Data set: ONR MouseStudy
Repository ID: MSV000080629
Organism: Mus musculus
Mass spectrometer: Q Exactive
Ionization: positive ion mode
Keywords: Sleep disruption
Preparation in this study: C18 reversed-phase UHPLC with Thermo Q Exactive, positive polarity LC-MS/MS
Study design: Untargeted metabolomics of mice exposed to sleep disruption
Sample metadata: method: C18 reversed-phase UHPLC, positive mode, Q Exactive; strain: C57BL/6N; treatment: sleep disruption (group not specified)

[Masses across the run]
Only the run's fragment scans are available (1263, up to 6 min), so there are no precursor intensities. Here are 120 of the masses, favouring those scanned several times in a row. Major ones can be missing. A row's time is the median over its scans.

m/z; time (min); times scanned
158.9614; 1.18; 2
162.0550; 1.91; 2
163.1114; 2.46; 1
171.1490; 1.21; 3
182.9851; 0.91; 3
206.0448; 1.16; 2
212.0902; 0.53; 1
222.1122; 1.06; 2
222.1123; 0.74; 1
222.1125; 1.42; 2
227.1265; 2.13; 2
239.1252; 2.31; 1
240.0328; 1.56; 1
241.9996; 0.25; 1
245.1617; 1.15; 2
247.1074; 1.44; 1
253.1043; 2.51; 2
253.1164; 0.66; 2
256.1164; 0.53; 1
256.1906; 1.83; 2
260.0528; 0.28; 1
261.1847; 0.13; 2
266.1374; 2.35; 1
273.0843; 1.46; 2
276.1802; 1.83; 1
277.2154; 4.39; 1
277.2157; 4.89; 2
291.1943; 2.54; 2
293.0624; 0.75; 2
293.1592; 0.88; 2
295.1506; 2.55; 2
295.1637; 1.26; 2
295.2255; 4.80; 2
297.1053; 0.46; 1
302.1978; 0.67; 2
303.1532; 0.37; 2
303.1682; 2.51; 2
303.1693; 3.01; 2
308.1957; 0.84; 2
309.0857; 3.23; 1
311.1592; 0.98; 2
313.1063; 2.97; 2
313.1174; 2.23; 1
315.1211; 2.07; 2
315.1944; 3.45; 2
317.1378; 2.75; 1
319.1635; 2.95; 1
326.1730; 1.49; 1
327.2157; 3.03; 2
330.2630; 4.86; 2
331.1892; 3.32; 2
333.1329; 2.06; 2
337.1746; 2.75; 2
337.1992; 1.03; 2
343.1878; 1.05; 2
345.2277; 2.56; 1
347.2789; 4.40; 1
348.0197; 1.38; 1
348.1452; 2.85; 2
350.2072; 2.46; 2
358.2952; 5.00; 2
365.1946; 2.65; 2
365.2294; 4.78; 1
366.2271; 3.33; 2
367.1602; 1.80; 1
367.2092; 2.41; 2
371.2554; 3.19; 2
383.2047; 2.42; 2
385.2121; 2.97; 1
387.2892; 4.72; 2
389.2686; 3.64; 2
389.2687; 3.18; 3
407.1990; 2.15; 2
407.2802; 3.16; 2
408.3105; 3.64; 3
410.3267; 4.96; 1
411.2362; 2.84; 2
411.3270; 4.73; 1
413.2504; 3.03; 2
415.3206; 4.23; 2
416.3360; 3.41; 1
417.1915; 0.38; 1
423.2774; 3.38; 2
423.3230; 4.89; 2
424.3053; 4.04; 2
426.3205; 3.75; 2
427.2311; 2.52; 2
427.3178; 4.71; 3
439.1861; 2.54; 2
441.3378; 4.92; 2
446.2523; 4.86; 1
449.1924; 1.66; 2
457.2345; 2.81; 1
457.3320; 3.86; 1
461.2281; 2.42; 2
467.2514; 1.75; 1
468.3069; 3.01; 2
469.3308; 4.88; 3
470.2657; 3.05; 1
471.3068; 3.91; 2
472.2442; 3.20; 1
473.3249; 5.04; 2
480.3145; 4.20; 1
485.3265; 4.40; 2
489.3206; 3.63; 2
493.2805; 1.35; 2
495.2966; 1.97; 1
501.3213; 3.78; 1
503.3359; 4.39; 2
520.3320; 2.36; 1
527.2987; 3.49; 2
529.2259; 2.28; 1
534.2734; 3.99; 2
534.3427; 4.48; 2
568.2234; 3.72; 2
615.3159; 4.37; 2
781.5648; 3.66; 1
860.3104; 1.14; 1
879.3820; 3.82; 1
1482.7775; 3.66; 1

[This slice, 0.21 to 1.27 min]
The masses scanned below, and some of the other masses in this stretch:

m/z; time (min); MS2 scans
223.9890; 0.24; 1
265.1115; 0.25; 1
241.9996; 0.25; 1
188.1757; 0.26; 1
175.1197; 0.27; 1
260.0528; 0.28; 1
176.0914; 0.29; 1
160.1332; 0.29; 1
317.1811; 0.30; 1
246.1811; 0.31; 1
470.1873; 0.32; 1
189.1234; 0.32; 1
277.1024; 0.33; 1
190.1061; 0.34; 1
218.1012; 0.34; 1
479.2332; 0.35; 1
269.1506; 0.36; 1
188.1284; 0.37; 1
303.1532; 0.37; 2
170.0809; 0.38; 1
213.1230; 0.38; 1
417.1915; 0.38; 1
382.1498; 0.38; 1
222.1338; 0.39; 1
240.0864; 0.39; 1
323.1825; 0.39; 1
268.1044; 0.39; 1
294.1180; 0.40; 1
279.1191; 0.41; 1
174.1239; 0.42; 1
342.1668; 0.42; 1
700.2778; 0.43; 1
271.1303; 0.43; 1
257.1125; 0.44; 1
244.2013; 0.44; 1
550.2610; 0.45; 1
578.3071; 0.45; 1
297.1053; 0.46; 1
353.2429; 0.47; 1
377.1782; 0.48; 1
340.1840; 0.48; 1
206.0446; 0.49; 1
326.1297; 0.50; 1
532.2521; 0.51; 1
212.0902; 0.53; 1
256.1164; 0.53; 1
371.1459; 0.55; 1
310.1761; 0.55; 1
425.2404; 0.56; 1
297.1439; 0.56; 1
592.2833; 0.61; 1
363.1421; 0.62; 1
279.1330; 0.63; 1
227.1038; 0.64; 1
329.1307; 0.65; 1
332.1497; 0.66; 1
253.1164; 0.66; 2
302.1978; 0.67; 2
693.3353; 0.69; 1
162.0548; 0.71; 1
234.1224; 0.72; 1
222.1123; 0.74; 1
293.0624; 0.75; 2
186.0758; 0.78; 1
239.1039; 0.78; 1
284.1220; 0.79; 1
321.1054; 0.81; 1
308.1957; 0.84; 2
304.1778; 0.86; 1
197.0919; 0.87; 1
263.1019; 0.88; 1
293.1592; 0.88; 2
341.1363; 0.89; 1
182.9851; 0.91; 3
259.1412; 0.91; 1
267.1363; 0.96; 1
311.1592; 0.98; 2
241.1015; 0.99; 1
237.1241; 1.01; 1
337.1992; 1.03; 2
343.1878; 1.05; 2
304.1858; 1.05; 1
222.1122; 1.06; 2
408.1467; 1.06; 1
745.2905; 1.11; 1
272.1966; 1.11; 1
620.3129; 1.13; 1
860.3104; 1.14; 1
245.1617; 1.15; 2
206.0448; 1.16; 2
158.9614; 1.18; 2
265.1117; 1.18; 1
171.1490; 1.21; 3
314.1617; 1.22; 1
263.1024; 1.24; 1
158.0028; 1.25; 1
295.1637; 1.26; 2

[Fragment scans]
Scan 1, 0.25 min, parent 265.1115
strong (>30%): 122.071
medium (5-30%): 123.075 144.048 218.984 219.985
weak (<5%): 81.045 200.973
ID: Composition C12H17N4OS+; not identified further. Class: Diazines.
Assigned peaks:
  122.071 C6H8N3+
  144.048 C6H10NOS+

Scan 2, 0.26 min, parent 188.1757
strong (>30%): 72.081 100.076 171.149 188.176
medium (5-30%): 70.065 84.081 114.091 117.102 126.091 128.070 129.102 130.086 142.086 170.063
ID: Neutral formula C9H21N3O ([M+H]+); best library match N1-Acetylspermidine, SMILES C(CN)CCNCCCNC(C)=O. No standard was run, so an isomer is possible. Class: Organic acids and derivatives / Carboximidic acids and derivatives.
Assigned peaks:
  70.065 C4H8N+
  72.081 C4H10N+ (piece *CCCCN)
  84.081 C5H10N+
  100.076 C5H10NO+ (piece *CCCNC(C)=O)
  114.091 C6H12NO+ (loss of C3H10N2)
  117.102 C5H13N2O+ (piece *NCCCNC(C)=O)
  129.102 C6H13N2O+ (piece *CNCCCNC(C)=O)
  171.149 C9H19N2O+ (loss of NH3)
  188.176 precursor

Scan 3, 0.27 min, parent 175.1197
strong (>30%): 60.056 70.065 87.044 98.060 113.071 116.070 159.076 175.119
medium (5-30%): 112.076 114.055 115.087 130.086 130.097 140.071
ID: Composition C6H15N4O2+; not identified further. Class: Carboxylic acids and derivatives. May be an in-source fragment.
Assigned peaks:
  70.065 C4H8N+
  87.044 C4H7O2+ (loss of C2H8N4)
  98.060 C5H8NO+ (loss of CH7N3O)
  113.071 C5H9N2O+ (loss of CH6N2O)
  114.055 C5H8NO2+ (loss of CH7N3)
  115.087 C5H11N2O+ (loss of CH4N2O)
  116.070 C5H10NO2+ (loss of CH5N3)
  130.097 C5H12N3O+ (loss of CH3NO)
  175.119 precursor

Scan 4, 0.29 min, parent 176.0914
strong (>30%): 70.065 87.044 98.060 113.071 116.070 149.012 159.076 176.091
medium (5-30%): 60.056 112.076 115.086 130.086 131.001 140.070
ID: Ion C7H14NO4+, likely [M+H]+ of C7H13NO4; structure open. Class: Carboxylic acids and derivatives.
Assigned peaks:
  70.065 C4H8N+
  87.044 C4H7O2+ (loss of C3H7NO2)
  98.060 C5H8NO+ (loss of C2H6O3)
  112.076 C6H10NO+ (loss of CH2O2 + H2O)
  116.070 C5H10NO2+ (loss of C2H4O2)
  130.086 C6H12NO2+ (loss of CH2O2)
  140.070 C7H10NO2+ (loss of 2 H2O)
  176.091 precursor
Candidates for C7H13NO4 [M+H]+, with the chance of each:
  Spermidic acid, O=C(O)CCCNCCC(=O)O 0.15
  CC(CC(=O)O)NC(C)C(=O)O 0.05
  other 0.80

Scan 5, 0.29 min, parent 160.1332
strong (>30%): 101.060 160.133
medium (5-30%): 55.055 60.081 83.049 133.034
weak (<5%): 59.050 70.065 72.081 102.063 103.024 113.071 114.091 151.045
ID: Composition C8H18NO2+; not identified further.
Assigned peaks:
  55.055 C4H7+
  60.081 C3H10N+
  70.065 C4H8N+ (loss of C4H10O2)
  83.049 C5H7O+
  101.060 C5H9O2+ (loss of C3H9N)
  160.133 precursor

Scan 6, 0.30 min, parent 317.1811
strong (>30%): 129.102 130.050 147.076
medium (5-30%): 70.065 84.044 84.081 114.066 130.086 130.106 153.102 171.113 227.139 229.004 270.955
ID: Ion C13H25N4O5+, likely [M+H]+ of C13H24N4O5; structure open.
Assigned peaks:
  70.065 C4H8N+
  84.044 C4H6NO+
  84.081 C5H10N+
  114.066 C4H8N3O+
  129.102 C6H13N2O+
  130.050 C5H8NO3+
  130.086 C6H12NO2+
  147.076 C5H11N2O3+
  153.102 C8H13N2O+
  171.113 C8H15N2O2+
  227.139 C11H19N2O3+ (loss of C2H6N2O2)
Candidates for C13H24N4O5 [M+H]+, with the chance of each:
  CC(=O)NC(CCCCN)C(=O)NC(CCC(N)=O)C(=O)O (in silico) 0.21
  other 0.79

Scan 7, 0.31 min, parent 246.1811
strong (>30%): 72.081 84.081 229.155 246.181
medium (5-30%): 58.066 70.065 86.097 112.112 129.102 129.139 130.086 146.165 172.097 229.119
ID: Ion C11H24N3O3+, likely [M+H]+ of C11H23N3O3; structure open. Class: Carboxylic acids and derivatives.
Assigned peaks:
  58.066 C3H8N+
  70.065 C4H8N+
  72.081 C4H10N+
  84.081 C5H10N+
  86.097 C5H12N+
  112.112 C7H14N+
  129.102 C6H13N2O+
  129.139 C7H17N2+
  130.086 C6H12NO2+
  146.165 C7H20N3+
  172.097 C8H14NO3+ (loss of C3H10N2)
  229.155 C11H21N2O3+ (loss of NH3)
  246.181 precursor
Candidates for C11H23N3O3 [M+H]+, with the chance of each:
  N8-succinylspermidine, NCCCNCCCCNC(=O)CCC(=O)O 0.45
  other 0.55

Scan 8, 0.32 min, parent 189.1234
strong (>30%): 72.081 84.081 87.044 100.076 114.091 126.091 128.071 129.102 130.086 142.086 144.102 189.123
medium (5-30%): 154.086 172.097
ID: Ion C8H17N2O3+, likely [M+H]+ of C8H16N2O3; structure open.
Assigned peaks:
  72.081 C4H10N+
  84.081 C5H10N+
  87.044 C4H7O2+
  100.076 C5H10NO+ (loss of C3H7NO2)
  114.091 C6H12NO+ (loss of C2H5NO2)
  126.091 C7H12NO+ (loss of CH5NO2)
  128.071 C6H10NO2+ (loss of C2H7NO)
  129.102 C6H13N2O+ (loss of C2H4O2)
  130.086 C6H12NO2+ (loss of C2H5NO)
  142.086 C7H12NO2+ (loss of CH5NO)
  144.102 C7H14NO2+ (loss of CH3NO)
  154.086 C8H12NO2+ (loss of H2O + NH3)
  172.097 C8H14NO3+ (loss of NH3)
  189.123 precursor
Candidates for C8H16N2O3 [M+H]+, with the chance of each:
  N-alpha-acetyllysine, CC(=O)NC(CCCCN)C(=O)O 0.11
  other 0.89

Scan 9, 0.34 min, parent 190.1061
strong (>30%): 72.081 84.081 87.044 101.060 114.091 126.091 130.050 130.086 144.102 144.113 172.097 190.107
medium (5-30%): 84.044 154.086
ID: Composition C8H16NO4+; not identified further. Class: Carboxylic acids and derivatives.
Assigned peaks:
  72.081 C4H10N+
  84.044 C4H6NO+
  84.081 C5H10N+
  87.044 C4H7O2+
  101.060 C5H9O2+ (loss of C3H7NO2)
  114.091 C6H12NO+ (loss of C2H4O3)
  126.091 C7H12NO+ (loss of CH2O2 + H2O)
  130.050 C5H8NO3+ (loss of C3H8O)
  130.086 C6H12NO2+ (loss of C2H4O2)
  144.102 C7H14NO2+ (loss of CH2O2)
  154.086 C8H12NO2+ (loss of 2 H2O)
  172.097 C8H14NO3+ (loss of H2O)
  190.107 precursor

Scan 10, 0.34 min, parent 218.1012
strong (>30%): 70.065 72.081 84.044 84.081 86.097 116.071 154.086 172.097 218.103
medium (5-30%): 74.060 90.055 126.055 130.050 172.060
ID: Ion C9H16NO5+, likely [M+H]+ of C9H15NO5; structure open. Class: Carboxylic acids and derivatives.
Assigned peaks:
  70.065 C4H8N+
  72.081 C4H10N+
  74.060 C3H8NO+
  84.044 C4H6NO+
  84.081 C5H10N+
  86.097 C5H12N+
  90.055 C3H8NO2+
  116.071 C5H10NO2+
  126.055 C6H8NO2+ (loss of C3H8O3)
  130.050 C5H8NO3+ (loss of C4H8O2)
  154.086 C8H12NO2+ (loss of CH2O2 + H2O)
  172.060 C7H10NO4+ (loss of C2H6O)
  172.097 C8H14NO3+ (loss of CH2O2)
  218.103 precursor

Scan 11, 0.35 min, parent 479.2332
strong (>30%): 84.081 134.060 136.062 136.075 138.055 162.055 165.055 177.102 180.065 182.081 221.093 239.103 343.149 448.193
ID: Precursor loses CH5N to 448.193. Low-mass fragments fit 84.081 C5H10N+. Often a marker: 84.081 (lysine or pipecolate immonium); isomers are possible. No confident formula. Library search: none.

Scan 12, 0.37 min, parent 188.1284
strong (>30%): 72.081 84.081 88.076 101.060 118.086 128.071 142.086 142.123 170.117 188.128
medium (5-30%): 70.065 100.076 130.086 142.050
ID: Ion C9H18NO3+, likely [M+H]+ of C9H17NO3; structure open.
Assigned peaks:
  70.065 C4H8N+
  72.081 C4H10N+
  84.081 C5H10N+
  88.076 C4H10NO+
  100.076 C5H10NO+ (loss of C4H8O2)
  101.060 C5H9O2+ (loss of C4H9NO)
  118.086 C5H12NO2+ (loss of C4H6O)
  128.071 C6H10NO2+ (loss of C3H8O)
  130.086 C6H12NO2+ (loss of C3H6O)
  142.086 C7H12NO2+ (loss of C2H6O)
  142.123 C8H16NO+ (loss of CH2O2)
  170.117 C9H16NO2+ (loss of H2O)
  188.128 precursor

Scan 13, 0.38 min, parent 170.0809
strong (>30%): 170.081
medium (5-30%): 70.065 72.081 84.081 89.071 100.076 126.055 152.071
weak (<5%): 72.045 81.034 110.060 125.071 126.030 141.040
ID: Composition C8H12NO3+; not identified further.
Assigned peaks:
  70.065 C4H8N+
  72.045 C3H6NO+ (loss of C5H6O2)
  72.081 C4H10N+ (loss of C4H2O3)
  81.034 C5H5O+ (loss of C3H7NO2)
  84.081 C5H10N+ (loss of C3H2O3)
  100.076 C5H10NO+ (loss of C3H2O2)
  110.060 C6H8NO+ (loss of C2H4O2)
  126.055 C6H8NO2+ (loss of C2H4O)
  152.071 C8H10NO2+ (loss of H2O)
  170.081 precursor

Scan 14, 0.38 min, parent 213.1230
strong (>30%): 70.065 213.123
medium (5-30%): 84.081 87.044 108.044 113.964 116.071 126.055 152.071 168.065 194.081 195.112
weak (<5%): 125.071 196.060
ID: Ion C10H17N2O3+, likely [M+H]+ of C10H16N2O3; structure open. Class: Carboxylic acids and derivatives.
Assigned peaks:
  70.065 C4H8N+
  84.081 C5H10N+
  87.044 C4H7O2+
  108.044 C6H6NO+
  116.071 C5H10NO2+ (loss of C5H7NO)
  125.071 C6H9N2O+ (loss of C4H8O2)
  126.055 C6H8NO2+ (loss of C4H9NO)
  152.071 C8H10NO2+ (loss of C2H7NO)
  168.065 C8H10NO3+ (loss of C2H7N)
  195.112 C10H15N2O2+ (loss of H2O)
  213.123 precursor
Candidates for C10H16N2O3 [M+H]+, with the chance of each:
  Pro-Pro, O=C(O)C1CCCN1C(=O)C1CCCN1 0.50
  2-cyclopropyl-2-(pyrrolidine-2-carbonylamino)acetic acid, O=C(NC(C(=O)O)C1CC1)C1CCCN1 0.03
  other 0.47

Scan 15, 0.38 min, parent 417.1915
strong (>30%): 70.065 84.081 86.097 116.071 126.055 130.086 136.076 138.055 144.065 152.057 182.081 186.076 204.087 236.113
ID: Low-mass fragments fit 144.065 C6H10NO3+, 116.071 C5H10NO2+, 86.097 C5H12N+, 84.081 C5H10N+, 70.065 C4H8N+. Often a marker: 86.097 (leucine or isoleucine immonium), 84.081 (lysine or pipecolate immonium), 70.065 (proline immonium); isomers are possible. No confident formula. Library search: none.

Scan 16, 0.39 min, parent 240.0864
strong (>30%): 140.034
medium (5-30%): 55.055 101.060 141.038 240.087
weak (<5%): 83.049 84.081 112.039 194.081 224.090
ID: Composition C11H14NO5+; not identified further. Class: Pyridines and derivatives.
Assigned peaks:
  55.055 C4H7+
  83.049 C5H7O+
  101.060 C5H9O2+
  112.039 C5H6NO2+
  140.034 C6H6NO3+
  240.087 precursor

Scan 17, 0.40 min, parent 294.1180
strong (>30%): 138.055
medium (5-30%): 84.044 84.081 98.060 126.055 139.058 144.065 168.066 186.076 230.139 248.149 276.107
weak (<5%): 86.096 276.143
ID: N-Acetylmuramic Acid, C11H19NO8, [M+H]+, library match (level 2). SMILES OC(=O)C(C)OC1C(O)C(CO)OC(O)C1NC(C)=O. Belongs to Organic oxygen compounds > Organooxygen compounds.
Assigned peaks:
  84.044 C4H6NO+
  98.060 C5H8NO+
  126.055 C6H8NO2+
  138.055 C7H8NO2+
  144.065 C6H10NO3+
  168.066 C8H10NO3+
  186.076 C8H12NO4+
  276.107 C11H18NO7+ (loss of H2O)

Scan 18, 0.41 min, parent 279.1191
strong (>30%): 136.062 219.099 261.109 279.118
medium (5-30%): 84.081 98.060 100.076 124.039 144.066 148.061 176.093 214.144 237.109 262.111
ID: Precursor loses H2O to 261.109, C2H2O to 237.109, C2H4O2 to 219.099. Low-mass fragments fit 144.066 C6H10NO3+, 84.081 C5H10N+. Often a marker: 84.081 (lysine or pipecolate immonium); isomers are possible. No confident formula. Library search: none.

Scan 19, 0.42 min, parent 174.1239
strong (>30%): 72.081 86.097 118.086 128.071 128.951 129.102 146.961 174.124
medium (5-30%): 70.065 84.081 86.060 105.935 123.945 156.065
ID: Ion C7H16N3O2+, likely [M+H]+ of C7H15N3O2; structure open. Class: Carboxylic acids and derivatives.
Assigned peaks:
  70.065 C4H8N+
  72.081 C4H10N+
  84.081 C5H10N+ (loss of C2H6N2O2)
  86.060 C4H8NO+ (loss of C3H8N2O)
  86.097 C5H12N+ (loss of C2H4N2O2)
  118.086 C5H12NO2+ (loss of C2H4N2)
  128.071 C6H10NO2+ (loss of CH6N2)
  129.102 C6H13N2O+ (loss of CH3NO)
  174.124 precursor
Candidates for C7H15N3O2 [M+H]+, with the chance of each:
  CN=C(NC)NCCCC(=O)O (in silico) 0.12
  other 0.88

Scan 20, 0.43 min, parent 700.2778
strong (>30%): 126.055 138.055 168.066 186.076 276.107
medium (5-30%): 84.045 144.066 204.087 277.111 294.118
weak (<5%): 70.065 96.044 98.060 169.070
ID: Composition C27H46N3O18+; not identified further. Class: Organooxygen compounds.
Assigned peaks:
  84.045 C4H6NO+
  96.044 C5H6NO+
  126.055 C6H8NO2+
  138.055 C7H8NO2+
  144.066 C6H10NO3+
  168.066 C8H10NO3+
  186.076 C8H12NO4+
  204.087 C8H14NO5+
  276.107 C11H18NO7+
  294.118 C11H20NO8+

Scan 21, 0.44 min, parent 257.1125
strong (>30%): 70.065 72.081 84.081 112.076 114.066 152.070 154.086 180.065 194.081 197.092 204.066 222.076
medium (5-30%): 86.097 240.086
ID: Ion formula probably C11H17N2O5+.
Assigned peaks:
  70.065 C4H8N+
  72.081 C4H10N+
  84.081 C5H10N+
  86.097 C5H12N+
  112.076 C6H10NO+
  152.070 C8H10NO2+
  154.086 C8H12NO2+
  180.065 C9H10NO3+ (loss of C2H7NO2)
  194.081 C10H12NO3+ (loss of CH5NO2)
  197.092 C9H13N2O3+ (loss of C2H4O2)
  204.066 C11H10NO3+ (loss of 2 H2O + NH3)
  222.076 C11H12NO4+ (loss of H2O + NH3)
  240.086 C11H14NO5+ (loss of NH3)
Candidates for C11H16N2O5 [M+H]+, with the chance of each:
  NC(=O)CCC(NCc1ccc(CO)o1)C(=O)O 0.10
  other 0.90

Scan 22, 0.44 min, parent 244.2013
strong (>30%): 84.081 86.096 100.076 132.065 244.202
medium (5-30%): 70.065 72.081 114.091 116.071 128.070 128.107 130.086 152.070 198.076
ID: Ion C12H26N3O2+, likely [M+H]+ of C12H25N3O2; structure open.
Assigned peaks:
  70.065 C4H8N+
  72.081 C4H10N+
  84.081 C5H10N+
  86.096 C5H12N+
  100.076 C5H10NO+
  114.091 C6H12NO+
  116.071 C5H10NO2+
  128.070 C6H10NO2+
  128.107 C7H14NO+
  130.086 C6H12NO2+
  244.202 precursor
Candidates for C12H25N3O2 [M+H]+, with the chance of each:
  CCC(=O)NCCCCNCCCNC(C)=O (in silico) 0.06
  CC(=O)NCCCCCNCCCNC(C)=O (in silico) 0.06
  other 0.88

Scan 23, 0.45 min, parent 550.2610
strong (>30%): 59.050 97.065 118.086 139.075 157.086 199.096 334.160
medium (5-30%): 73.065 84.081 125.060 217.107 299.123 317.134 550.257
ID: Low-mass fragments fit 118.086 C5H12NO2+, 84.081 C5H10N+, 59.050 C3H7O+. Often a marker: 84.081 (lysine or pipecolate immonium); isomers are possible. No confident formula. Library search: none.

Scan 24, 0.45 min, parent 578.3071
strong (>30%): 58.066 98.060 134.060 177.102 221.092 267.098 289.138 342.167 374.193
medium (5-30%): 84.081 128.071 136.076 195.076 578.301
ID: Low-mass fragments fit 84.081 C5H10N+, 58.066 C3H8N+. Often a marker: 84.081 (lysine or pipecolate immonium); isomers are possible. No confident formula. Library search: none.

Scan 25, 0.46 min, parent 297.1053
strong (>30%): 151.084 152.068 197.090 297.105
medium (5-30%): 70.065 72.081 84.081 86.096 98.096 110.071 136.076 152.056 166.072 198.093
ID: Ion C11H18N2NaO6+, likely [M+Na]+ of C11H18N2O6; structure open. Class: Carboxylic acids and derivatives.
Assigned peaks:
  70.065 C4H8N+
  72.081 C4H10N+
  84.081 C5H10N+
  86.096 C5H12N+
  98.096 C6H12N+
  136.076 C8H10NO+
  151.084 C6H12N2NaO+
  152.068 C6H11NNaO2+
  197.090 C7H14N2NaO3+
  297.105 precursor
Candidates for C11H18N2O6 [M+Na]+, with the chance of each:
  CC(=O)NCCCC(NC(=O)CCC(=O)O)C(=O)O (in silico) 0.12
  other 0.88

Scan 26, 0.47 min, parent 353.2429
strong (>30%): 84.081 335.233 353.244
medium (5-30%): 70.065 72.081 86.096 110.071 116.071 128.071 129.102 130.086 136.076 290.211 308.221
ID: Ion C19H33N2O4+, likely [M+H]+ of C19H32N2O4; structure open.
Assigned peaks:
  70.065 C4H8N+
  72.081 C4H10N+
  84.081 C5H10N+
  86.096 C5H12N+
  116.071 C5H10NO2+
  128.071 C6H10NO2+
  129.102 C6H13N2O+
  130.086 C6H12NO2+
  136.076 C8H10NO+
  290.211 C18H28NO2+ (loss of CH5NO2)
  308.221 C18H30NO3+ (loss of CH3NO)
  335.233 C19H31N2O3+ (loss of H2O)
  353.244 precursor

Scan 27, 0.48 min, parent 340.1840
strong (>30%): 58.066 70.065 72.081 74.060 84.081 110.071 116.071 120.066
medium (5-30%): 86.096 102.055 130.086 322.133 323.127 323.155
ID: Ion C14H27N3NaO5+, likely [M+Na]+ of C14H27N3O5; structure open. Class: Polypeptides. Another ion of the same compound would help confirm this.
Assigned peaks:
  58.066 C3H8N+
  70.065 C4H8N+
  72.081 C4H10N+
  74.060 C3H8NO+
  84.081 C5H10N+
  86.096 C5H12N+
  102.055 C4H8NO2+
  110.071 C5H8N3+
  116.071 C5H10NO2+
  120.066 C4H10NO3+
  130.086 C6H12NO2+

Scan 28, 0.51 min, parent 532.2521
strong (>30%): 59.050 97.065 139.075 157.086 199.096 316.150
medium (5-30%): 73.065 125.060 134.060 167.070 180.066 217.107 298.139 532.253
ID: Low-mass fragments fit 73.065 C4H9O+, 59.050 C3H7O+. Formula candidates: C28H38NO9+ 0.18. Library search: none.

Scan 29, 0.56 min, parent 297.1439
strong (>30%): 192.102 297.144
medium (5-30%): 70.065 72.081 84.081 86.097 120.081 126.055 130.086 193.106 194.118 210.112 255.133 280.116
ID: Ion formula probably C14H21N2O5+.
Assigned peaks:
  70.065 C4H8N+
  72.081 C4H10N+
  84.081 C5H10N+
  86.097 C5H12N+
  120.081 C8H10N+
  126.055 C6H8NO2+
  130.086 C6H12NO2+
  192.102 C11H14NO2+
  194.118 C11H16NO2+
  210.112 C11H16NO3+ (loss of C3H5NO2)
  255.133 C12H19N2O4+ (loss of C2H2O)
  280.116 C14H18NO5+ (loss of NH3)
  297.144 precursor

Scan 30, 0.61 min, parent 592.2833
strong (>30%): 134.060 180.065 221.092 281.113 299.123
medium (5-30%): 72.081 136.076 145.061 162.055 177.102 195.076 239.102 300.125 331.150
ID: Low-mass fragments fit 72.081 C4H10N+. No confident formula. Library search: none.

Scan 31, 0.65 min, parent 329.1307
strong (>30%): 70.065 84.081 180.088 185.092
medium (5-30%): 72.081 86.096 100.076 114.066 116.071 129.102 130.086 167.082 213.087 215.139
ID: Low-mass fragments fit 116.071 C5H10NO2+, 86.096 C5H12N+, 84.081 C5H10N+, 72.081 C4H10N+, 70.065 C4H8N+. Often a marker: 86.096 (leucine or isoleucine immonium), 84.081 (lysine or pipecolate immonium), 70.065 (proline immonium); isomers are possible. No confident formula. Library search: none.

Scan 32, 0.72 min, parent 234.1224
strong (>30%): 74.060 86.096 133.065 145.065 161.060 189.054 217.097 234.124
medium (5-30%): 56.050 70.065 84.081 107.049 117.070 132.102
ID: Composition C12H16N3O2+; not identified further.
Assigned peaks:
  56.050 C3H6N+
  70.065 C4H8N+
  74.060 C3H8NO+
  84.081 C5H10N+
  86.096 C5H12N+
  107.049 C7H7O+
  117.070 C9H9+
  133.065 C9H9O+
  145.065 C10H9O+ (loss of C2H7N3O)
  161.060 C10H9O2+ (loss of C2H7N3)
  217.097 C12H13N2O2+ (loss of NH3)
  234.124 precursor

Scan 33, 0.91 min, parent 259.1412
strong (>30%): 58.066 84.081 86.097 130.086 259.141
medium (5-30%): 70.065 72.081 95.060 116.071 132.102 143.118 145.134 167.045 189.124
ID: Ion C13H20N2NaO2+, likely [M+Na]+ of C13H20N2O2; structure open. Another ion of the same compound would help confirm this.
Assigned peaks:
  58.066 C3H8N+
  70.065 C4H8N+
  72.081 C4H10N+
  84.081 C5H10N+
  86.097 C5H12N+
  95.060 C5H7N2+
  116.071 C5H10NO2+
  130.086 C6H12NO2+
  132.102 C6H14NO2+
  143.118 C7H15N2O+
  145.134 C7H17N2O+
  259.141 precursor

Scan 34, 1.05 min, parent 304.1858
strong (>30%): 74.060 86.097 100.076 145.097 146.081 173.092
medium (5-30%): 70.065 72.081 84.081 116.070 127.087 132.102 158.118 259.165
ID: Ion C13H26N3O5+, likely [M+H]+ of C13H25N3O5; structure open.
Assigned peaks:
  70.065 C4H8N+
  72.081 C4H10N+
  74.060 C3H8NO+
  84.081 C5H10N+
  86.097 C5H12N+
  100.076 C5H10NO+
  116.070 C5H10NO2+
  127.087 C6H11N2O+
  132.102 C6H14NO2+
  145.097 C6H13N2O2+
  146.081 C6H12NO3+
  158.118 C8H16NO2+
  173.092 C7H13N2O3+
  259.165 C12H23N2O4+ (loss of CH3NO)

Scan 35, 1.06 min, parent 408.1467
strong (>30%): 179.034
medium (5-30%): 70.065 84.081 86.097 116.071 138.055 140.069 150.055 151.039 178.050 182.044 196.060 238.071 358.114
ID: Ion C16H26NO11+, likely [M+H]+ of C16H25NO11; structure open. Class: Organooxygen compounds.
Assigned peaks:
  70.065 C4H8N+
  84.081 C5H10N+
  86.097 C5H12N+
  116.071 C5H10NO2+
  138.055 C7H8NO2+
  150.055 C8H8NO2+
  151.039 C8H7O3+
  178.050 C9H8NO3+
  179.034 C9H7O4+
  182.044 C8H8NO4+
  196.060 C9H10NO4+
  358.114 C15H20NO9+
Candidates for C16H25NO11 [M+H]+, with the chance of each:
  COC1(C(=O)O)CC(O)C(NC(C)=O)C(C(OC(C)=O)C(O)COC(C)=O)O1 (in silico) 0.06
  COC1(C(=O)O)CC(OC(C)=O)C(NC(C)=O)C(C(O)C(O)COC(C)=O)O1 0.03
  COC(COC(C)=O)C(OC(C)=O)C1OC(O)(C(=O)O)CC(O)C1NC(C)=O (in silico) 0.03
  other 0.88

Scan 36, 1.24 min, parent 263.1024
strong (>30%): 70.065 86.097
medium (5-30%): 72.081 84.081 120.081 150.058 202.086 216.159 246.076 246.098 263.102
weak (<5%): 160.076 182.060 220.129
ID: Ion C13H15N2O4+, likely [M+H]+ of C13H14N2O4; structure open.
Assigned peaks:
  70.065 C4H8N+
  72.081 C4H10N+
  84.081 C5H10N+
  120.081 C8H10N+
  160.076 C10H10NO+
  182.060 C12H8NO+
  202.086 C12H12NO2+ (loss of CH3NO2)
  246.076 C13H12NO4+ (loss of NH3)
  263.102 precursor

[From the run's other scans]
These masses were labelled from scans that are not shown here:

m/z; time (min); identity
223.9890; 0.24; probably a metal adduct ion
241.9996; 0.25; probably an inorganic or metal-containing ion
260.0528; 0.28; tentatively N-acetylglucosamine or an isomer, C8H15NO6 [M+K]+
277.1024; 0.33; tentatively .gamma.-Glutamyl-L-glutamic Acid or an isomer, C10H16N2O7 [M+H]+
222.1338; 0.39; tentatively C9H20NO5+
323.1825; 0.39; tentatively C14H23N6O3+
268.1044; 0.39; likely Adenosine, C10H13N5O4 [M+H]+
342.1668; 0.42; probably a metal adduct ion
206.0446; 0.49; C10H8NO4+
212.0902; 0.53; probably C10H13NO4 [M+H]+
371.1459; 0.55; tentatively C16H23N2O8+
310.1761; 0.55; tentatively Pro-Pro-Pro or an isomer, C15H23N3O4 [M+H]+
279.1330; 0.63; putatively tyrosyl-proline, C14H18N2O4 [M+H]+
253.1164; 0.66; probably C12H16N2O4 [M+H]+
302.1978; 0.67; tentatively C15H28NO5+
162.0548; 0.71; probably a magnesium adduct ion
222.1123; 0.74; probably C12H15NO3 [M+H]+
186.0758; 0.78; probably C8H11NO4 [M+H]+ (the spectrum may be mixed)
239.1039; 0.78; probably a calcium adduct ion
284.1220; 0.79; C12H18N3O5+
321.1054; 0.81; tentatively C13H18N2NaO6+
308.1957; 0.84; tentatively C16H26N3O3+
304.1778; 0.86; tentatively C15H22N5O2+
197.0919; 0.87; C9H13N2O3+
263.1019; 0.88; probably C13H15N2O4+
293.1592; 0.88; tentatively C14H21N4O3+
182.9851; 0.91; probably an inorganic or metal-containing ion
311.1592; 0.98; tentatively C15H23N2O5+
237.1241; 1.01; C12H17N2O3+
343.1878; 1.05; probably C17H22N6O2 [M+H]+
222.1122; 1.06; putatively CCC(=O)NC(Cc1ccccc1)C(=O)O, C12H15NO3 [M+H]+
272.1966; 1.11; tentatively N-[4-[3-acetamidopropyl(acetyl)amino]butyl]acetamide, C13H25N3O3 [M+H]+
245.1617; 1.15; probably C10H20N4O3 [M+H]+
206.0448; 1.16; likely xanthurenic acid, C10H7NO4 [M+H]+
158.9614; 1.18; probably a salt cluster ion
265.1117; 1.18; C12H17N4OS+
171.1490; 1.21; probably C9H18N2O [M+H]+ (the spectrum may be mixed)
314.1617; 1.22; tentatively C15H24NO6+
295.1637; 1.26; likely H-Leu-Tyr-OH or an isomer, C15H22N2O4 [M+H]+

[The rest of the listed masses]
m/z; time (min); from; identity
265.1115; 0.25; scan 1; C12H17N4OS+
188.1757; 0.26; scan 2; putatively N1-Acetylspermidine, C9H21N3O [M+H]+
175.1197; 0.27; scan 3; C6H15N4O2+
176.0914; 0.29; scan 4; probably C7H13NO4 [M+H]+
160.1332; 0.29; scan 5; C8H18NO2+
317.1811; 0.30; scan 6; probably C13H24N4O5 [M+H]+
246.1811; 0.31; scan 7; probably C11H23N3O3 [M+H]+
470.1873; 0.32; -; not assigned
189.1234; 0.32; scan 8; probably C8H16N2O3 [M+H]+
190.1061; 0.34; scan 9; C8H16NO4+
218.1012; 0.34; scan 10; probably C9H15NO5 [M+H]+
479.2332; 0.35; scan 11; not assigned
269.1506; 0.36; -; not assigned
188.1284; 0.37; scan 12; probably C9H17NO3 [M+H]+
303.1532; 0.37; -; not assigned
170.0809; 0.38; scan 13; C8H12NO3+
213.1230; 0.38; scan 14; probably C10H16N2O3 [M+H]+
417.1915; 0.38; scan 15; not assigned
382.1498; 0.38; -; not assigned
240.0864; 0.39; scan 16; C11H14NO5+
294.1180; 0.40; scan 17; putatively N-Acetylmuramic Acid, C11H19NO8 [M+H]+
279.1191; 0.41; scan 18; not assigned
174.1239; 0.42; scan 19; probably C7H15N3O2 [M+H]+
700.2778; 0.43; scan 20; C27H46N3O18+
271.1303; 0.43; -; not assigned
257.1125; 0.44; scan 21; tentatively C11H17N2O5+
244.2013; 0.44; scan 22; probably C12H25N3O2 [M+H]+
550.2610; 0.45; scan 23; not assigned
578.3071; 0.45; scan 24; not assigned
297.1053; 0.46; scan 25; probably C11H18N2O6 [M+Na]+
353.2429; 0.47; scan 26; probably C19H32N2O4 [M+H]+
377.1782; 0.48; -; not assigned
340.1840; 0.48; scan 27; probably C14H27N3O5 [M+Na]+
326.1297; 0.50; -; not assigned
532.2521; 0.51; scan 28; not assigned
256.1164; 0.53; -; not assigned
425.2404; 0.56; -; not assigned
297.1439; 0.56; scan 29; tentatively C14H21N2O5+
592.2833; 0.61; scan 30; not assigned
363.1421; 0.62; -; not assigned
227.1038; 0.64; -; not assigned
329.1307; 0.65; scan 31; not assigned
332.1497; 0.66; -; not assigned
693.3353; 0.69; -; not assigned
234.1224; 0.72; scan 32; C12H16N3O2+
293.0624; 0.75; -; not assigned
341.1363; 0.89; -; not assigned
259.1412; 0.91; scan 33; probably C13H20N2O2 [M+Na]+
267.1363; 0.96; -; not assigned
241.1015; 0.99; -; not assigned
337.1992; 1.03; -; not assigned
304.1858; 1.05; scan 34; probably C13H25N3O5 [M+H]+
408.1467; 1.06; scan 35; probably C16H25NO11 [M+H]+
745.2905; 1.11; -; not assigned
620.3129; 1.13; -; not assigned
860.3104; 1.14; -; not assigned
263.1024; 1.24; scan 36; probably C13H14N2O4 [M+H]+
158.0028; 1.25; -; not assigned